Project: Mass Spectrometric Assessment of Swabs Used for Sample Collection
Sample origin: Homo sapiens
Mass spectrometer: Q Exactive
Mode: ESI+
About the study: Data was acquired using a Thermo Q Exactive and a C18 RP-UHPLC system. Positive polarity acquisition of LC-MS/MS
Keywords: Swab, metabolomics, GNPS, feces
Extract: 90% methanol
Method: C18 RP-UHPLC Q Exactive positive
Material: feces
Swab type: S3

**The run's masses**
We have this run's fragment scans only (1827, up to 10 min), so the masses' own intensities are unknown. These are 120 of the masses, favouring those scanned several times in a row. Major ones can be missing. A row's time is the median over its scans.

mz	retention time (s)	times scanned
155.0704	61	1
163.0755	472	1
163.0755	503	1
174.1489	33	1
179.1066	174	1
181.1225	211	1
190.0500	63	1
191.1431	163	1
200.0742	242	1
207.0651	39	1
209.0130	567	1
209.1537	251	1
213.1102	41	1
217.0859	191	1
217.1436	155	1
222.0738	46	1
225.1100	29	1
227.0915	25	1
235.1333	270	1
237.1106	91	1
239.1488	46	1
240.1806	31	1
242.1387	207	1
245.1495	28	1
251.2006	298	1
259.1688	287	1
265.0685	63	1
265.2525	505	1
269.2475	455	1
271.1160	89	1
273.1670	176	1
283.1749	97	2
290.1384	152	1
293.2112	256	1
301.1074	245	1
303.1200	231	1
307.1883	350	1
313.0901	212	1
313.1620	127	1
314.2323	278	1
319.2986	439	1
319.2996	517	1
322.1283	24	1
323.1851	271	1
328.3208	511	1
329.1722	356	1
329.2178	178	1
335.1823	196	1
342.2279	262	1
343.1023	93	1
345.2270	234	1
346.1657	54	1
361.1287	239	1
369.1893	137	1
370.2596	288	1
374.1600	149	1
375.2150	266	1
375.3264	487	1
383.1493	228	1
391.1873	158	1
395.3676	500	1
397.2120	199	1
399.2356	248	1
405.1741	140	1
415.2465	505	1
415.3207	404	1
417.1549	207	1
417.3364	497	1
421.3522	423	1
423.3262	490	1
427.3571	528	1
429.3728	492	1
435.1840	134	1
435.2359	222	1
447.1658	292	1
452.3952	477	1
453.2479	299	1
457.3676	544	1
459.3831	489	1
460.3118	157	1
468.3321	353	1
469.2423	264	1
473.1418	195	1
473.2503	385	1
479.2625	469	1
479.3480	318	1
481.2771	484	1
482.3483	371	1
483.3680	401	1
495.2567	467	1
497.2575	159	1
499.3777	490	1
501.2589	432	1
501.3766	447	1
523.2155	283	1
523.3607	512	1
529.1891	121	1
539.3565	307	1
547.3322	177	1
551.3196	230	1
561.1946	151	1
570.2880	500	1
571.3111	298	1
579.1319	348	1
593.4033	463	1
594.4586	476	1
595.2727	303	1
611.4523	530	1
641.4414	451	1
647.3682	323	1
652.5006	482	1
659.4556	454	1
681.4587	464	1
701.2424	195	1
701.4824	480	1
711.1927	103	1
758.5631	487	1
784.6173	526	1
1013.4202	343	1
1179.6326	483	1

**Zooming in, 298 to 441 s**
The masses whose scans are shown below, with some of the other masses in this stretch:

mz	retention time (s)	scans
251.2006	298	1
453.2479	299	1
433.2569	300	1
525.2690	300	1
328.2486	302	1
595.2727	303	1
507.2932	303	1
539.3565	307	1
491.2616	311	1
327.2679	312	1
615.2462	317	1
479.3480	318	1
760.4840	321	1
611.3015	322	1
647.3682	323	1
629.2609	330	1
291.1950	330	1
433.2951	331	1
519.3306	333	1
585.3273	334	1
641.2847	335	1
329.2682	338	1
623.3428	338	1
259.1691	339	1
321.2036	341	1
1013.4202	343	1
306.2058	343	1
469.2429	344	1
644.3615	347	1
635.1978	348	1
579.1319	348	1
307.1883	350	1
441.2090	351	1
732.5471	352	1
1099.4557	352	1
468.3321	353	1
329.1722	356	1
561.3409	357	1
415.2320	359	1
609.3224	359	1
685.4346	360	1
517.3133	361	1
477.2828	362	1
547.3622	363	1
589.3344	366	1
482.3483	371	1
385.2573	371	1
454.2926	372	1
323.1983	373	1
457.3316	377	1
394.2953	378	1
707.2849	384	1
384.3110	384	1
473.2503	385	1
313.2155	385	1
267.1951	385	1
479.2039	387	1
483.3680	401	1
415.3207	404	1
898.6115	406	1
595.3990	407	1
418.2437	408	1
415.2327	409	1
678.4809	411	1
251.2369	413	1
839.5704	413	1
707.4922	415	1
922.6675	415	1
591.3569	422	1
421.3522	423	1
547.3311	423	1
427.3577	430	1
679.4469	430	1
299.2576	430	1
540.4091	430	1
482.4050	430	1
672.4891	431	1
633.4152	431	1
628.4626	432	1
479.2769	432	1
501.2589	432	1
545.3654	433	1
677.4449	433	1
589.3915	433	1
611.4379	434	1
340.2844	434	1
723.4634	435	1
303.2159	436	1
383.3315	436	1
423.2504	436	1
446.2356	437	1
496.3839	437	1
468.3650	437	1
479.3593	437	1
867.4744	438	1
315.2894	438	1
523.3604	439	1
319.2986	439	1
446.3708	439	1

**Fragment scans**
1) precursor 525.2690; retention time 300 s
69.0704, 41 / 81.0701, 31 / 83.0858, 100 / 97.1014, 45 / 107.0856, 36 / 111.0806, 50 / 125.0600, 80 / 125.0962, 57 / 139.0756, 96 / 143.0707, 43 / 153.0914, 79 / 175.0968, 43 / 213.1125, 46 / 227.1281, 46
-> Candidate ion formulas, none certain: C27H41O10+, score 0.85. Assuming C27H41O10+: fragment formulas: 227.1281 C12H19O4+, 213.1125 C11H17O4+, 175.0968 C8H15O4+, 153.0914 C9H13O2+, 143.0707 C7H11O3+, 139.0756 C8H11O2+, 125.0600 C7H9O2+, 111.0806 C7H11O+, 107.0856 C8H11+, 97.1014 C7H13+, 83.0858 C6H11+, 81.0701 C6H9+, 69.0704 C5H9+. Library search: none.

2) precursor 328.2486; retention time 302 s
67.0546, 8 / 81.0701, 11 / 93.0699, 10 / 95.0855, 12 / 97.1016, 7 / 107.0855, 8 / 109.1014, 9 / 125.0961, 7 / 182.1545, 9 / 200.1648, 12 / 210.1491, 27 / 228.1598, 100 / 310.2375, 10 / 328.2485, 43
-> Ion formula C18H34NO4+; adduct and structure open.
Peak formulas, by exact mass: 67.0546 = C5H7+ | 81.0701 = C6H9+ | 93.0699 = C7H9+ | 95.0855 = C7H11+ | 97.1016 = C7H13+ | 107.0855 = C8H11+ | 109.1014 = C8H13+ | 182.1545 = C11H20NO+ | 200.1648 = C11H22NO2+ | 210.1491 = C12H20NO2+ | 228.1598 = C12H22NO3+ | 310.2375 = C18H32NO3+ | 328.2485 = C18H34NO4+ precursor

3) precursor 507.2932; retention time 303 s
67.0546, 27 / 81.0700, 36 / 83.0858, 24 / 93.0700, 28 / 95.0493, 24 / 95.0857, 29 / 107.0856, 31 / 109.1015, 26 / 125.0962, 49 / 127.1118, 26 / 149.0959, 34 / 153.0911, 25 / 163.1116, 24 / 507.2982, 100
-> Small ions: 127.1118 C8H15O+, 109.1015 C8H13+, 107.0856 C8H11+, 95.0857 C7H11+, 95.0493 C6H7O+, 93.0700 C7H9+, 83.0858 C6H11+, 81.0700 C6H9+, 67.0546 C5H7+. No confident formula. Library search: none. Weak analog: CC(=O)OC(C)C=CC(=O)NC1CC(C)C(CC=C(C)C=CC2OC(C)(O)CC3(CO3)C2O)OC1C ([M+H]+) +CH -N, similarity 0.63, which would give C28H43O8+.

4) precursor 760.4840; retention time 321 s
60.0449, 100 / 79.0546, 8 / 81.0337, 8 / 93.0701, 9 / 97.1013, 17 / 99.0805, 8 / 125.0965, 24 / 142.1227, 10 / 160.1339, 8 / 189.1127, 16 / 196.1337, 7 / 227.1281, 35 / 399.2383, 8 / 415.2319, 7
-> Small ions: 160.1339 C8H18NO2+, 142.1227 C8H16NO+, 99.0805 C6H11O+, 97.1013 C7H13+, 93.0701 C7H9+, 81.0337 C5H5O+, 79.0546 C6H7+, 60.0449 C2H6NO+. No confident formula. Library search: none.

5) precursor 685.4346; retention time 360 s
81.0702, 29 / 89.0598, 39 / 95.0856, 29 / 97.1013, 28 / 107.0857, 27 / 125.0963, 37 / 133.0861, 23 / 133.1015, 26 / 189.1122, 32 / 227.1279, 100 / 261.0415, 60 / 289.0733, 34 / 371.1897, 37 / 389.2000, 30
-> Small ions: 107.0857 C8H11+, 97.1013 C7H13+, 95.0856 C7H11+, 89.0598 C4H9O2+, 81.0702 C6H9+. No confident formula. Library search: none.

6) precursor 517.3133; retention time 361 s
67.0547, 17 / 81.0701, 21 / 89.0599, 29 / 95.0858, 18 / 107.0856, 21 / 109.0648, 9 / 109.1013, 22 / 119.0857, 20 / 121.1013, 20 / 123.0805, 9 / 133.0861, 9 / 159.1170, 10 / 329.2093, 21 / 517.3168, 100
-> Tentative composition C28H46NaO7+.
Ranked candidates for C28H46O7 [M+Na]+: 6% Pladienolide A, CCC(O)C(C)C1OC1CC(C)C=CC=C(C)C1OC(=O)CC(O)CCC(C)(O)C(O)C=CC1C | 4% CCC(O)C(C)C1OC1CC(C)C=CC=CC1OC(=O)C(C)C(O)CCC(C)(O)C(O)C=CC1C | 90% other
Peak formulas, by exact mass: 67.0547 = C5H7+ | 81.0701 = C6H9+ | 95.0858 = C7H11+ | 107.0856 = C8H11+ | 109.0648 = C7H9O+ | 109.1013 = C8H13+ | 119.0857 = C9H11+ | 123.0805 = C8H11O+ | 159.1170 = C12H15+ | 329.2093 = C19H30NaO3+ | 517.3168 = C28H46NaO7+ precursor

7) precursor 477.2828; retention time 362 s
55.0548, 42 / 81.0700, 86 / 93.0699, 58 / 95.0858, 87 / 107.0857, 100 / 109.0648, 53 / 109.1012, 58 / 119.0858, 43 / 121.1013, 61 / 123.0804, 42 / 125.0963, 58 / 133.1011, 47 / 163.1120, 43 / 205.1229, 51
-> Small ions: 163.1120 C11H15O+, 123.0804 C8H11O+, 119.0858 C9H11+, 109.1012 C8H13+, 109.0648 C7H9O+, 107.0857 C8H11+, 95.0858 C7H11+, 93.0699 C7H9+, 81.0700 C6H9+, 55.0548 C4H7+. Candidate ion formulas, none certain: C27H41O7+, score 0.28. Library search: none.

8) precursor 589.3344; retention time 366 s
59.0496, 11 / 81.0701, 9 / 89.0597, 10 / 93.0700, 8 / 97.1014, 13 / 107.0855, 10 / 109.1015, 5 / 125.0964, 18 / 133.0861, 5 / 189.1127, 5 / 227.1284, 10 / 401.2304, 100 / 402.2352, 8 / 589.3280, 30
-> Small ions: 107.0855 C8H11+, 97.1014 C7H13+, 93.0700 C7H9+, 89.0597 C4H9O2+, 81.0701 C6H9+, 59.0496 C3H7O+. Candidate ion formulas, none certain: C31H50NaO9+, score 0.13. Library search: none.

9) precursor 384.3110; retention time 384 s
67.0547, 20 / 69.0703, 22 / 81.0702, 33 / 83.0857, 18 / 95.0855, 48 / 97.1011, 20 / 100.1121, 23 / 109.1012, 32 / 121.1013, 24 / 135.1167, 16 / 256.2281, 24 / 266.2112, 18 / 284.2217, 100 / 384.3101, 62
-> Ion formula C22H42NO4+; adduct and structure open.
Peak formulas, by exact mass: 67.0547 = C5H7+ | 69.0703 = C5H9+ | 81.0702 = C6H9+ | 83.0857 = C6H11+ | 95.0855 = C7H11+ | 97.1011 = C7H13+ | 100.1121 = C6H14N+ | 109.1012 = C8H13+ | 135.1167 = C10H15+ | 256.2281 = C15H30NO2+ | 266.2112 = C16H28NO2+ | 284.2217 = C16H30NO3+ | 384.3101 = C22H42NO4+ precursor

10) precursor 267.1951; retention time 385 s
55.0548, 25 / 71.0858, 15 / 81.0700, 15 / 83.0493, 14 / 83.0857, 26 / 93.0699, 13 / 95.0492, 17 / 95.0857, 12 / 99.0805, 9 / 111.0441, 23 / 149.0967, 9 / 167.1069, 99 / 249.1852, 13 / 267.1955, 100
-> Ion formula C16H27O3+; adduct and structure open.
Peak formulas, by exact mass: 55.0548 = C4H7+ | 71.0858 = C5H11+ | 81.0700 = C6H9+ | 83.0493 = C5H7O+ | 83.0857 = C6H11+ | 93.0699 = C7H9+ | 95.0492 = C6H7O+ | 95.0857 = C7H11+ | 99.0805 = C6H11O+ | 111.0441 = C6H7O2+ | 149.0967 = C10H13O+ | 167.1069 = C10H15O2+ | 249.1852 = C16H25O2+ | 267.1955 = C16H27O3+ precursor

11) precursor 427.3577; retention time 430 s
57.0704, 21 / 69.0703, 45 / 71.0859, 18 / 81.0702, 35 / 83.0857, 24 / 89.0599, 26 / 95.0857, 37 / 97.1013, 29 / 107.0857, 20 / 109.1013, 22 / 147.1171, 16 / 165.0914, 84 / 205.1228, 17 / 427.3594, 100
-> Ion C29H47O2+, likely [M+H]+ of C29H46O2; structure open.
Ranked candidates for C29H46O2 [M+H]+: 26% CC(C)=CCCC(C)=CCCC(C)CCCC1(C)CCc2c(C)c(O)c(C)c(C)c2O1 | 74% other
Peak formulas, by exact mass: 57.0704 = C4H9+ | 69.0703 = C5H9+ | 71.0859 = C5H11+ | 81.0702 = C6H9+ | 83.0857 = C6H11+ | 95.0857 = C7H11+ | 97.1013 = C7H13+ | 107.0857 = C8H11+ | 109.1013 = C8H13+ | 147.1171 = C11H15+ | 165.0914 = C10H13O2+ | 205.1228 = C13H17O2+ | 427.3594 = C29H47O2+ precursor

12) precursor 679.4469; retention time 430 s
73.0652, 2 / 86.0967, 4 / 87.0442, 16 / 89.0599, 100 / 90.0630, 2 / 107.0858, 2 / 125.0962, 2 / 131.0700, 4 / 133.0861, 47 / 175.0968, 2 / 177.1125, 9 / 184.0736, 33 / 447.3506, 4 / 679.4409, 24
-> Small ions: 89.0599 C4H9O2+, 87.0442 C4H7O2+. No confident formula. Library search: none.

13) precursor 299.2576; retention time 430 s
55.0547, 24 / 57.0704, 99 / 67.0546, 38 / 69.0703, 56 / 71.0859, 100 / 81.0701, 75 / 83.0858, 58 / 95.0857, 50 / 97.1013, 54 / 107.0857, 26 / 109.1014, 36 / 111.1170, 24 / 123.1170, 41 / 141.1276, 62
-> Ion C18H35O3+, likely [M+H]+ of C18H34O3; structure open. Likely class: Fatty Acyls.
Peak formulas, by exact mass: 55.0547 = C4H7+ | 57.0704 = C4H9+ | 67.0546 = C5H7+ | 69.0703 = C5H9+ | 71.0859 = C5H11+ | 81.0701 = C6H9+ | 83.0858 = C6H11+ | 95.0857 = C7H11+ | 97.1013 = C7H13+ | 107.0857 = C8H11+ | 109.1014 = C8H13+ | 111.1170 = C8H15+ | 123.1170 = C9H15+ | 141.1276 = C9H17O+

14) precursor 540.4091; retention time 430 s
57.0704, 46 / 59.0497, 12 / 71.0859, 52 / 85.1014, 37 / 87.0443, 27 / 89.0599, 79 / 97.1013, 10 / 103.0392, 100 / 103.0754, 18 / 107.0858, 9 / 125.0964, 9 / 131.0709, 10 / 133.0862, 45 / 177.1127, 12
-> [M+NH4]+ of C27H54O9; a weak lead is CCCCCCCCCCCCCOCCOCCOCCOCCOCCOCCOCC(=O)O or something close to it. Likely class: Carboxylic acids and derivatives.
Peak formulas, by exact mass: 57.0704 = C4H9+ | 59.0497 = C3H7O+ | 71.0859 = C5H11+ | 85.1014 = C6H13+ | 87.0443 = C4H7O2+ | 89.0599 = C4H9O2+ | 97.1013 = C7H13+ | 103.0392 = C4H7O3+ | 103.0754 = C5H11O2+ | 107.0858 = C8H11+ | 131.0709 = C6H11O3+ | 177.1127 = C8H17O4+

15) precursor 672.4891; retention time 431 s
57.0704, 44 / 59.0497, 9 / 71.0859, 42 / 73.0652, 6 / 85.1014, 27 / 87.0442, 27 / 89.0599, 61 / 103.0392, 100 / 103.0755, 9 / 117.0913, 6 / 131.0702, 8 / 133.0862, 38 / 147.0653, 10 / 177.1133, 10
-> [M+NH4]+ of C33H66O12; a weak lead is CCCCCCCCCCCCCOCCOCCOCCOCCOCCOCCOCCOCCOCCOCC(=O)O or something close to it. Likely class: Carboxylic acids and derivatives.
Peak formulas, by exact mass: 57.0704 = C4H9+ | 59.0497 = C3H7O+ | 71.0859 = C5H11+ | 73.0652 = C4H9O+ | 85.1014 = C6H13+ | 87.0442 = C4H7O2+ | 89.0599 = C4H9O2+ | 103.0392 = C4H7O3+ | 103.0755 = C5H11O2+ | 117.0913 = C6H13O2+ | 131.0702 = C6H11O3+ | 147.0653 = C6H11O4+ | 177.1133 = C8H17O4+

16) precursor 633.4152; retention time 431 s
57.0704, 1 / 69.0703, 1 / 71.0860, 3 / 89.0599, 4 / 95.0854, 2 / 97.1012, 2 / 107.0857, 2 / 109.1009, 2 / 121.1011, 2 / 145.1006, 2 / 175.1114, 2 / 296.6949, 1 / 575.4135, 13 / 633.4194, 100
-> Ion C31H62NaO11+, likely [M+Na]+ of C31H62O11; structure open. Likely class: Carboxylic acids and derivatives. Another ion of the same compound would help confirm this.
Peak formulas, by exact mass: 57.0704 = C4H9+ | 69.0703 = C5H9+ | 71.0860 = C5H11+ | 89.0599 = C4H9O2+ | 95.0854 = C7H11+ | 97.1012 = C7H13+ | 107.0857 = C8H11+ | 109.1009 = C8H13+ | 145.1006 = C11H13+ | 175.1114 = C12H15O+ | 633.4194 = C31H62NaO11+ precursor

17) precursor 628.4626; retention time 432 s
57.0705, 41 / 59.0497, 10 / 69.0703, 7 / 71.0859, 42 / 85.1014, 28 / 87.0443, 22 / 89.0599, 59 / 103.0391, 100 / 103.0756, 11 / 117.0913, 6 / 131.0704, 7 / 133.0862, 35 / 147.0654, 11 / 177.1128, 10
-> [M+NH4]+ of C31H62O11; a weak lead is CCCCCCCCCCCCCOCCOCCOCCOCCOCCOCCOCCOCCOCC(=O)O or something close to it. Likely class: Carboxylic acids and derivatives.
Peak formulas, by exact mass: 57.0705 = C4H9+ | 59.0497 = C3H7O+ | 69.0703 = C5H9+ | 71.0859 = C5H11+ | 85.1014 = C6H13+ | 87.0443 = C4H7O2+ | 89.0599 = C4H9O2+ | 103.0391 = C4H7O3+ | 103.0756 = C5H11O2+ | 117.0913 = C6H13O2+ | 131.0704 = C6H11O3+ | 147.0654 = C6H11O4+ | 177.1128 = C8H17O4+

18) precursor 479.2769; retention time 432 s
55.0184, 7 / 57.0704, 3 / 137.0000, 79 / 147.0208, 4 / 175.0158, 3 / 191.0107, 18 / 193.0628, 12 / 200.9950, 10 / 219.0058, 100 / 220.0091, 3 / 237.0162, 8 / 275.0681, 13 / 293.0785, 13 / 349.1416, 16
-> Candidate ion formulas, none certain: C23H44O8P+, score 0.72; C28H40NaO5+, score 0.10. The first would be C23H43O8P as [M+H]+. Assuming C23H44O8P+: fragment formulas: 349.1416 C15H26O7P+, 293.0785 C11H18O7P+, 237.0162 C7H10O7P+, 219.0058 C7H8O6P+, 200.9950 C7H6O5P+, 193.0628 C7H14O4P+, 191.0107 C6H8O5P+, 137.0000 C3H6O4P+, 55.0184 C3H3O+. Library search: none.

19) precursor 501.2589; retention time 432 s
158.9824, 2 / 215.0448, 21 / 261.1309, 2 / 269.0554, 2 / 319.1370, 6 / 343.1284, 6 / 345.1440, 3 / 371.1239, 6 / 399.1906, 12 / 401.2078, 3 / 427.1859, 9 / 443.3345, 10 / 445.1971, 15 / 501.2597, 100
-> Precursor loses C4H8 to 445.1971. No confident formula. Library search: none.

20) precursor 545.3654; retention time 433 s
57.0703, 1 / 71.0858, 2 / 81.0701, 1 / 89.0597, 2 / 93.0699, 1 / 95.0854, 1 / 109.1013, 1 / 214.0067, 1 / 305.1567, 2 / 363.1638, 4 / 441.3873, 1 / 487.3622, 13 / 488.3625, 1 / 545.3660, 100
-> Elutes with scan 14, and together they fit one molecule, C27H54O9, as [M+NH4]+ there and [M+Na]+ here. [M+Na]+ of C27H54O9; a weak lead is CCCCCCCCCCCCCOCCOCCOCCOCCOCCOCCOCC(=O)O or something close to it. Likely class: Carboxylic acids and derivatives.
Peak formulas, by exact mass: 57.0703 = C4H9+ | 71.0858 = C5H11+ | 81.0701 = C6H9+ | 89.0597 = C4H9O2+ | 93.0699 = C7H9+ | 95.0854 = C7H11+ | 109.1013 = C8H13+ | 305.1567 = C12H26NaO7+ | 363.1638 = C14H28NaO9+ | 545.3660 = C27H54NaO9+ precursor

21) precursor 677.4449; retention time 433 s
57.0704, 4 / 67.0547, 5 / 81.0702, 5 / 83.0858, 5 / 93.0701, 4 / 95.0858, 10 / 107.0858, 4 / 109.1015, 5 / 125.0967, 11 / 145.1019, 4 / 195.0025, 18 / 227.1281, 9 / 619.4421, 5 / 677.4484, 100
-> Comes out with scan 15, and together they fit one molecule, C33H66O12, as [M+NH4]+ there and [M+Na]+ here. The ion is then C33H66NaO12+.
Peak formulas, by exact mass: 57.0704 = C4H9+ | 67.0547 = C5H7+ | 81.0702 = C6H9+ | 83.0858 = C6H11+ | 93.0701 = C7H9+ | 95.0858 = C7H11+ | 107.0858 = C8H11+ | 109.1015 = C8H13+ | 145.1019 = C11H13+ | 227.1281 = C12H19O4+ | 677.4484 = C33H66NaO12+ precursor

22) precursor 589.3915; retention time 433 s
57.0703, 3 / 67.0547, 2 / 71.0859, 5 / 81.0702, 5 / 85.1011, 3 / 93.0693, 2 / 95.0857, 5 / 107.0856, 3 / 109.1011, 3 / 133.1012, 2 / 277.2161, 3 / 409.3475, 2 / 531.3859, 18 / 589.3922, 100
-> Ion C29H58NaO10+, likely [M+Na]+ of C29H58O10; structure open.
Ranked candidates for C29H58O10 [M+Na]+: 44% CCCCCCCCCCCCCOCCOCCOCCOCCOCCOCCOCCOCC(=O)O | 56% other
Peak formulas, by exact mass: 57.0703 = C4H9+ | 67.0547 = C5H7+ | 71.0859 = C5H11+ | 81.0702 = C6H9+ | 85.1011 = C6H13+ | 93.0693 = C7H9+ | 95.0857 = C7H11+ | 107.0856 = C8H11+ | 109.1011 = C8H13+ | 277.2161 = C18H29O2+ | 531.3859 = C27H56NaO8+ | 589.3922 = C29H58NaO10+ precursor

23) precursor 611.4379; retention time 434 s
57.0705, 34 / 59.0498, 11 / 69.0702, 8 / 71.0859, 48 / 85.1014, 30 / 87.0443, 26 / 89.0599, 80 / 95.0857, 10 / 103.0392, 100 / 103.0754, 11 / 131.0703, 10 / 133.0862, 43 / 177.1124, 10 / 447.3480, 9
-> Comes out with scan 17, and together they fit one molecule, C31H62O11, as [M+NH4]+ there and [M+H]+ here. [M+H]+ of C31H62O11; a weak lead is CCCCCCCCCCCCCOCCOCCOCCOCCOCCOCCOCCOCCOCC(=O)O or something close to it.
Peak formulas, by exact mass: 57.0705 = C4H9+ | 59.0498 = C3H7O+ | 69.0702 = C5H9+ | 71.0859 = C5H11+ | 85.1014 = C6H13+ | 87.0443 = C4H7O2+ | 89.0599 = C4H9O2+ | 95.0857 = C7H11+ | 103.0392 = C4H7O3+ | 103.0754 = C5H11O2+ | 131.0703 = C6H11O3+ | 177.1124 = C8H17O4+ | 447.3480 = C28H47O4+

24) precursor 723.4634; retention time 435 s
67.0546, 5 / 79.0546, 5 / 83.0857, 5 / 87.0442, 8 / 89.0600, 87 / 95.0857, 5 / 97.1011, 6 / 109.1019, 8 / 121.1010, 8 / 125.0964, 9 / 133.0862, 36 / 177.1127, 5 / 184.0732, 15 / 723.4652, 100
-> Small ions: 109.1019 C8H13+, 97.1011 C7H13+, 95.0857 C7H11+, 89.0600 C4H9O2+, 87.0442 C4H7O2+, 83.0857 C6H11+, 79.0546 C6H7+, 67.0546 C5H7+. Candidate ion formulas, none certain: C35H67N2O13+, score 0.19. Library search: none.

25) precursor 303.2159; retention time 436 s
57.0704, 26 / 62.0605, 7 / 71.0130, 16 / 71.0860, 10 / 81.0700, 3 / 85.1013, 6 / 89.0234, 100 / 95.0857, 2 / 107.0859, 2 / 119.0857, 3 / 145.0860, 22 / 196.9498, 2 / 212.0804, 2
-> Tentatively dibutyl 2-butoxybutanedioate, CCCCOC(=O)CC(OCCCC)C(=O)OCCCC (C16H30O5, [M+H]+).
Ranked candidates for C16H30O5 [M+H]+: 57% dibutyl 2-butoxybutanedioate, CCCCOC(=O)CC(OCCCC)C(=O)OCCCC | 9% bis(2-methylpropyl) 2-(2-methylpropoxy)butanedioate, CC(C)COC(=O)CC(OCC(C)C)C(=O)OCC(C)C | 34% other
Peak formulas, by exact mass: 57.0704 = C4H9+ | 71.0130 = C3H3O2+ | 71.0860 = C5H11+ | 85.1013 = C6H13+ | 89.0234 = C3H5O3+ | 145.0860 = C7H13O3+

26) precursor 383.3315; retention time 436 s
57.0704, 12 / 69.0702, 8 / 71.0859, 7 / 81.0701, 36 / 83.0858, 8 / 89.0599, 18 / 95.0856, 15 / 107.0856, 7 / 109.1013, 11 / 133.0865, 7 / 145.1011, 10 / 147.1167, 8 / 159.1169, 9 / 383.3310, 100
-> [M+H]+ of C27H42O; a weak lead is 3,5-cholestadien-7-one, CC(C)CCCC(C)C1CCC2C3C(=O)C=C4C=CCCC4(C)C3CCC12C or something close to it. Likely class: Steroids and steroid derivatives.
Ranked candidates for C27H42O [M+H]+: 41% 3,5-cholestadien-7-one, CC(C)CCCC(C)C1CCC2C3C(=O)C=C4C=CCCC4(C)C3CCC12C | 20% CC(C)CCCC(C)C1CCC2C3=CC=C4CC(=O)CCC4(C)C3CCC21C | 6% CC(C)CCCC(C)C1CCC2C3=CC(=O)C4CC=CCC4(C)C3CCC21C | 33% other
Peak formulas, by exact mass: 57.0704 = C4H9+ | 69.0702 = C5H9+ | 71.0859 = C5H11+ | 81.0701 = C6H9+ | 83.0858 = C6H11+ | 95.0856 = C7H11+ | 107.0856 = C8H11+ | 109.1013 = C8H13+ | 145.1011 = C11H13+ | 147.1167 = C11H15+ | 159.1169 = C12H15+ | 383.3310 = C27H43O+ precursor

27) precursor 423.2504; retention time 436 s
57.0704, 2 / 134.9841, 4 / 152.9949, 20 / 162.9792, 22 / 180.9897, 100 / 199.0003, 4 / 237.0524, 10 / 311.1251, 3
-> Tentatively dibutyl 2-dibutoxyphosphorylbutanedioate, CCCCOC(=O)CC(C(=O)OCCCC)P(=O)(OCCCC)OCCCC (C20H39O7P, [M+H]+). Likely class: Organic phosphonic acids and derivatives.
Ranked candidates for C20H39O7P [M+H]+: 64% dibutyl 2-dibutoxyphosphorylbutanedioate, CCCCOC(=O)CC(C(=O)OCCCC)P(=O)(OCCCC)OCCCC | 36% other
Peak formulas, by exact mass: 152.9949 = C3H6O5P+ | 162.9792 = C4H4O5P+ | 180.9897 = C4H6O6P+ | 237.0524 = C8H14O6P+

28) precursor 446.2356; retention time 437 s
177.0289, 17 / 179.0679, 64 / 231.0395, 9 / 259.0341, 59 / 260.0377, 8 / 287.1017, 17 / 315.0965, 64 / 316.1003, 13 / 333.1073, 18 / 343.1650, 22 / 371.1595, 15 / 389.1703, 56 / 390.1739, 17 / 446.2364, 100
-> Ion C20H39NaO7P+, likely [M+Na]+ of C20H39O7P; structure open. The selected precursor is its M+1 isotope peak.

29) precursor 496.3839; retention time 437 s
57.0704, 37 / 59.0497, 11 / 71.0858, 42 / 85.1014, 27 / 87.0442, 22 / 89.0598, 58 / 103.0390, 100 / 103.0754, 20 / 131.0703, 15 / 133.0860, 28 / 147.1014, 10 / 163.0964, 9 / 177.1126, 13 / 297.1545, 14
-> [M+NH4]+ of C25H50O8; a weak lead is CCCCCCCCCCCCCOCCOCCOCCOCCOCCOCC(=O)O or something close to it. Likely class: Carboxylic acids and derivatives.
Peak formulas, by exact mass: 57.0704 = C4H9+ | 59.0497 = C3H7O+ | 71.0858 = C5H11+ | 85.1014 = C6H13+ | 87.0442 = C4H7O2+ | 89.0598 = C4H9O2+ | 103.0390 = C4H7O3+ | 103.0754 = C5H11O2+ | 131.0703 = C6H11O3+ | 147.1014 = C7H15O3+ | 163.0964 = C7H15O4+ | 177.1126 = C8H17O4+ | 297.1545 = C12H25O8+

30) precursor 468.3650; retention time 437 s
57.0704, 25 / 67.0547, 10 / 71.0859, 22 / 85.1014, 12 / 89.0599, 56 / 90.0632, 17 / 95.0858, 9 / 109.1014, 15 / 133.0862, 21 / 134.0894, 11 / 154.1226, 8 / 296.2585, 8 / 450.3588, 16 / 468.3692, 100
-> Small ions: 154.1226 C9H16NO+, 109.1014 C8H13+, 95.0858 C7H11+, 89.0599 C4H9O2+, 85.1014 C6H13+, 71.0859 C5H11+, 67.0547 C5H7+, 57.0704 C4H9+. No confident formula. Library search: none.

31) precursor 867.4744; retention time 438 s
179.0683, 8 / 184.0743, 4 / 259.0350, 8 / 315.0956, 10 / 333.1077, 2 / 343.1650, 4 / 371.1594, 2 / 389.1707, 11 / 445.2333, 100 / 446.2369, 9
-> Elutes with scan 27, and the two masses fit one molecule, C20H39O7P, as [M+H]+ there and [2M+Na]+ here. That would make the ion C40H78NaO14P2+.
Peak formulas, by exact mass: 179.0683 = C8H12NaO3+ | 259.0350 = C8H13NaO6P+ | 343.1650 = C15H29NaO5P+ | 389.1707 = C16H31NaO7P+ | 445.2333 = C20H39NaO7P+

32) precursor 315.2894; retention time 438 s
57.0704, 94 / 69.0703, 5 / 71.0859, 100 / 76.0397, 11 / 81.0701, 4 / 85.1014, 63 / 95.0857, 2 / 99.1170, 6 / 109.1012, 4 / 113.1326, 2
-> Ion C19H39O3+, likely [M+H]+ of C19H38O3; structure open.
Peak formulas, by exact mass: 57.0704 = C4H9+ | 69.0703 = C5H9+ | 71.0859 = C5H11+ | 81.0701 = C6H9+ | 85.1014 = C6H13+ | 99.1170 = C7H15+ | 109.1012 = C8H13+

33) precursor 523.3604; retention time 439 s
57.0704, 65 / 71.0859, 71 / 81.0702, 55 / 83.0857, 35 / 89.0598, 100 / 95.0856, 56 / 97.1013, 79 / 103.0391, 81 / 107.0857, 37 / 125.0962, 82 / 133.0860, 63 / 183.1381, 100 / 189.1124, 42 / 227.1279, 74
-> Small ions: 107.0857 C8H11+, 103.0391 C4H7O3+, 97.1013 C7H13+, 95.0856 C7H11+, 89.0598 C4H9O2+, 83.0857 C6H11+, 81.0702 C6H9+, 71.0859 C5H11+, 57.0704 C4H9+. Candidate ion formulas, none certain: C30H51O7+, score 0.30. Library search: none.

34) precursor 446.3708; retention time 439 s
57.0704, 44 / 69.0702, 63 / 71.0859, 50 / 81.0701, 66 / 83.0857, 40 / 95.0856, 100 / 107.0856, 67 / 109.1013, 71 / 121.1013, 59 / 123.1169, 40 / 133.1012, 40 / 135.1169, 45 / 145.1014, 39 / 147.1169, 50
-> Small ions: 147.1169 C11H15+, 145.1014 C11H13+, 135.1169 C10H15+, 123.1169 C9H15+, 109.1013 C8H13+, 107.0856 C8H11+, 95.0856 C7H11+, 83.0857 C6H11+, 81.0701 C6H9+, 71.0859 C5H11+, 69.0702 C5H9+, 57.0704 C4H9+. No confident formula. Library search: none.

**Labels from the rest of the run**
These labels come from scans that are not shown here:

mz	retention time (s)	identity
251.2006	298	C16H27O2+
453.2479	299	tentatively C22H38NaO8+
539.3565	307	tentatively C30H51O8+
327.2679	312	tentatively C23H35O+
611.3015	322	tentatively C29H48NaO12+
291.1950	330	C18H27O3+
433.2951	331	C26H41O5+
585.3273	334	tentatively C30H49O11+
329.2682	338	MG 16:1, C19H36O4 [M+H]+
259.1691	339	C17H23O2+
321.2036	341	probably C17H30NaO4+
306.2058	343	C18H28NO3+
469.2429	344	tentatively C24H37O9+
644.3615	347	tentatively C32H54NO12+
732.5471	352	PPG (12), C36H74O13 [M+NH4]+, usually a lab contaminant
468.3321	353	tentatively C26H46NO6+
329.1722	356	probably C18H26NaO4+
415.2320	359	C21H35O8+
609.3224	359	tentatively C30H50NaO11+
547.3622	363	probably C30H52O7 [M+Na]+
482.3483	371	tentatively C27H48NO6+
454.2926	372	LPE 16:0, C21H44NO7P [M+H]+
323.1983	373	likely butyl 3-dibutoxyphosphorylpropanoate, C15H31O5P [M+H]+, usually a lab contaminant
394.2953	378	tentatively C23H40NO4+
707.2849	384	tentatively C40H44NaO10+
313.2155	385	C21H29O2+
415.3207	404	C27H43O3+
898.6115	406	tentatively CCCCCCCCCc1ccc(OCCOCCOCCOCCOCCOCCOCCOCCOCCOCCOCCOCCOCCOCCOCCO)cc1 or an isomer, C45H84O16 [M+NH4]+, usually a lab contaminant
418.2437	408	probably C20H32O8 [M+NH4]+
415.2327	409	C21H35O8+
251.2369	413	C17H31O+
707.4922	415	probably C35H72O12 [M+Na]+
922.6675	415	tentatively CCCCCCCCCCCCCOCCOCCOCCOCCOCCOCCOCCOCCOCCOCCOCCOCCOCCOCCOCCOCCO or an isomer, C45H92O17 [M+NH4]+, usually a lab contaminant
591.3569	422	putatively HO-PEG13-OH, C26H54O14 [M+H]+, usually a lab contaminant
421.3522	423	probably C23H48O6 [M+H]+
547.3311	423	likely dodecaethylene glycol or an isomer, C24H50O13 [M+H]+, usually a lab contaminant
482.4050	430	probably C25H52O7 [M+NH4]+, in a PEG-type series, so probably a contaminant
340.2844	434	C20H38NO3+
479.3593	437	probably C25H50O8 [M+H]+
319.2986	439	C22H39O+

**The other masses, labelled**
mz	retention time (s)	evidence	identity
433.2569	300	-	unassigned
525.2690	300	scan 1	unassigned
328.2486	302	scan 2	C18H34NO4+
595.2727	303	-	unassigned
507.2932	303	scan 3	unassigned
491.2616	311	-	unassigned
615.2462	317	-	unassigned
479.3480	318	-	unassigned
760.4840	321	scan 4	unassigned
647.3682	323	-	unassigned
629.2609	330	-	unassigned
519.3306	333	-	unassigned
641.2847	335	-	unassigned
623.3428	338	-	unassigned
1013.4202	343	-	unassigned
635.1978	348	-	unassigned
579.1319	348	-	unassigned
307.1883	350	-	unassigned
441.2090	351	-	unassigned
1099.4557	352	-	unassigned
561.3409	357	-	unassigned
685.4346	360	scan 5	unassigned
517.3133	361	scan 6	tentatively C28H46NaO7+
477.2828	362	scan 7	unassigned
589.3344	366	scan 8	unassigned
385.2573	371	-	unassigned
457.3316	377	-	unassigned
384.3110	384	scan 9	C22H42NO4+
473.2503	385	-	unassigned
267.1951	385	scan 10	C16H27O3+
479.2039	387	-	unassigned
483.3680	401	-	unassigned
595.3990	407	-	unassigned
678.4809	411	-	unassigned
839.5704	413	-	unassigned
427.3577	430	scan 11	probably C29H46O2 [M+H]+
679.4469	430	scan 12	unassigned
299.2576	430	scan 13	probably C18H34O3 [M+H]+
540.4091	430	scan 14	tentatively CCCCCCCCCCCCCOCCOCCOCCOCCOCCOCCOCC(=O)O or an isomer, C27H54O9 [M+NH4]+, usually a lab contaminant
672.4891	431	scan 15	tentatively CCCCCCCCCCCCCOCCOCCOCCOCCOCCOCCOCCOCCOCCOCC(=O)O or an isomer, C33H66O12 [M+NH4]+, usually a lab contaminant
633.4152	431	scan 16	probably C31H62O11 [M+Na]+
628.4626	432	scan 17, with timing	probably [M+NH4]+ of the molecule that gives 611.4379 (C31H62O11), usually a lab contaminant
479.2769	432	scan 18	unassigned
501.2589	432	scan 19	unassigned
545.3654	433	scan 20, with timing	probably [M+Na]+ of the molecule that gives 540.4091 (tentatively CCCCCCCCCCCCCOCCOCCOCCOCCOCCOCCOCC(=O)O or an isomer), usually a lab contaminant
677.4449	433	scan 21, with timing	probably [M+Na]+ of the molecule that gives 672.4891 (C33H66O12), usually a lab contaminant
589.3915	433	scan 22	probably C29H58O10 [M+Na]+
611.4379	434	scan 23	tentatively CCCCCCCCCCCCCOCCOCCOCCOCCOCCOCCOCCOCCOCC(=O)O or an isomer, C31H62O11 [M+H]+, usually a lab contaminant
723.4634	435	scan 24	unassigned
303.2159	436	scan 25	tentatively dibutyl 2-butoxybutanedioate, C16H30O5 [M+H]+, usually a lab contaminant
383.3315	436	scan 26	tentatively 3,5-cholestadien-7-one or an isomer, C27H42O [M+H]+
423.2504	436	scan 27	tentatively dibutyl 2-dibutoxyphosphorylbutanedioate, C20H39O7P [M+H]+, usually a lab contaminant
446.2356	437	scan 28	perhaps an isotope peak of C20H39NaO7P+
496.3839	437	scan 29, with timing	probably [M+NH4]+ of the molecule that gives 479.3593 (C25H50O8)
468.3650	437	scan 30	unassigned
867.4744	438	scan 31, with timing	probably [2M+Na]+ of the molecule that gives 423.2504 (tentatively dibutyl 2-dibutoxyphosphorylbutanedioate), usually a lab contaminant
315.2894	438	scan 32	probably C19H38O3 [M+H]+
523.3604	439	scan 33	unassigned
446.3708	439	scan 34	unassigned

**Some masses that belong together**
- At 430 s, 2 masses probably come from one molecule, tentatively CCCCCCCCCCCCCOCCOCCOCCOCCOCCOCCOCC(=O)O or an isomer (C27H54O9), usually a lab contaminant: 540.4091 [M+NH4]+ and 545.3654 [M+Na]+.
- At 431 s, 2 masses probably come from one molecule, tentatively CCCCCCCCCCCCCOCCOCCOCCOCCOCCOCCOCCOCCOCCOCC(=O)O or an isomer (C33H66O12), usually a lab contaminant: 672.4891 [M+NH4]+ and 677.4449 [M+Na]+.
- At 434 s, 2 masses probably come from one molecule, tentatively CCCCCCCCCCCCCOCCOCCOCCOCCOCCOCCOCCOCCOCC(=O)O or an isomer (C31H62O11), usually a lab contaminant: 611.4379 [M+H]+ and 628.4626 [M+NH4]+.
- At 436 s, 2 masses probably come from one molecule, tentatively dibutyl 2-dibutoxyphosphorylbutanedioate (C20H39O7P), usually a lab contaminant: 423.2504 [M+H]+ and 867.4744 [2M+Na]+.
- At 437 s, 2 masses probably come from one molecule, C25H50O8: 479.3593 [M+H]+ and 496.3839 [M+NH4]+.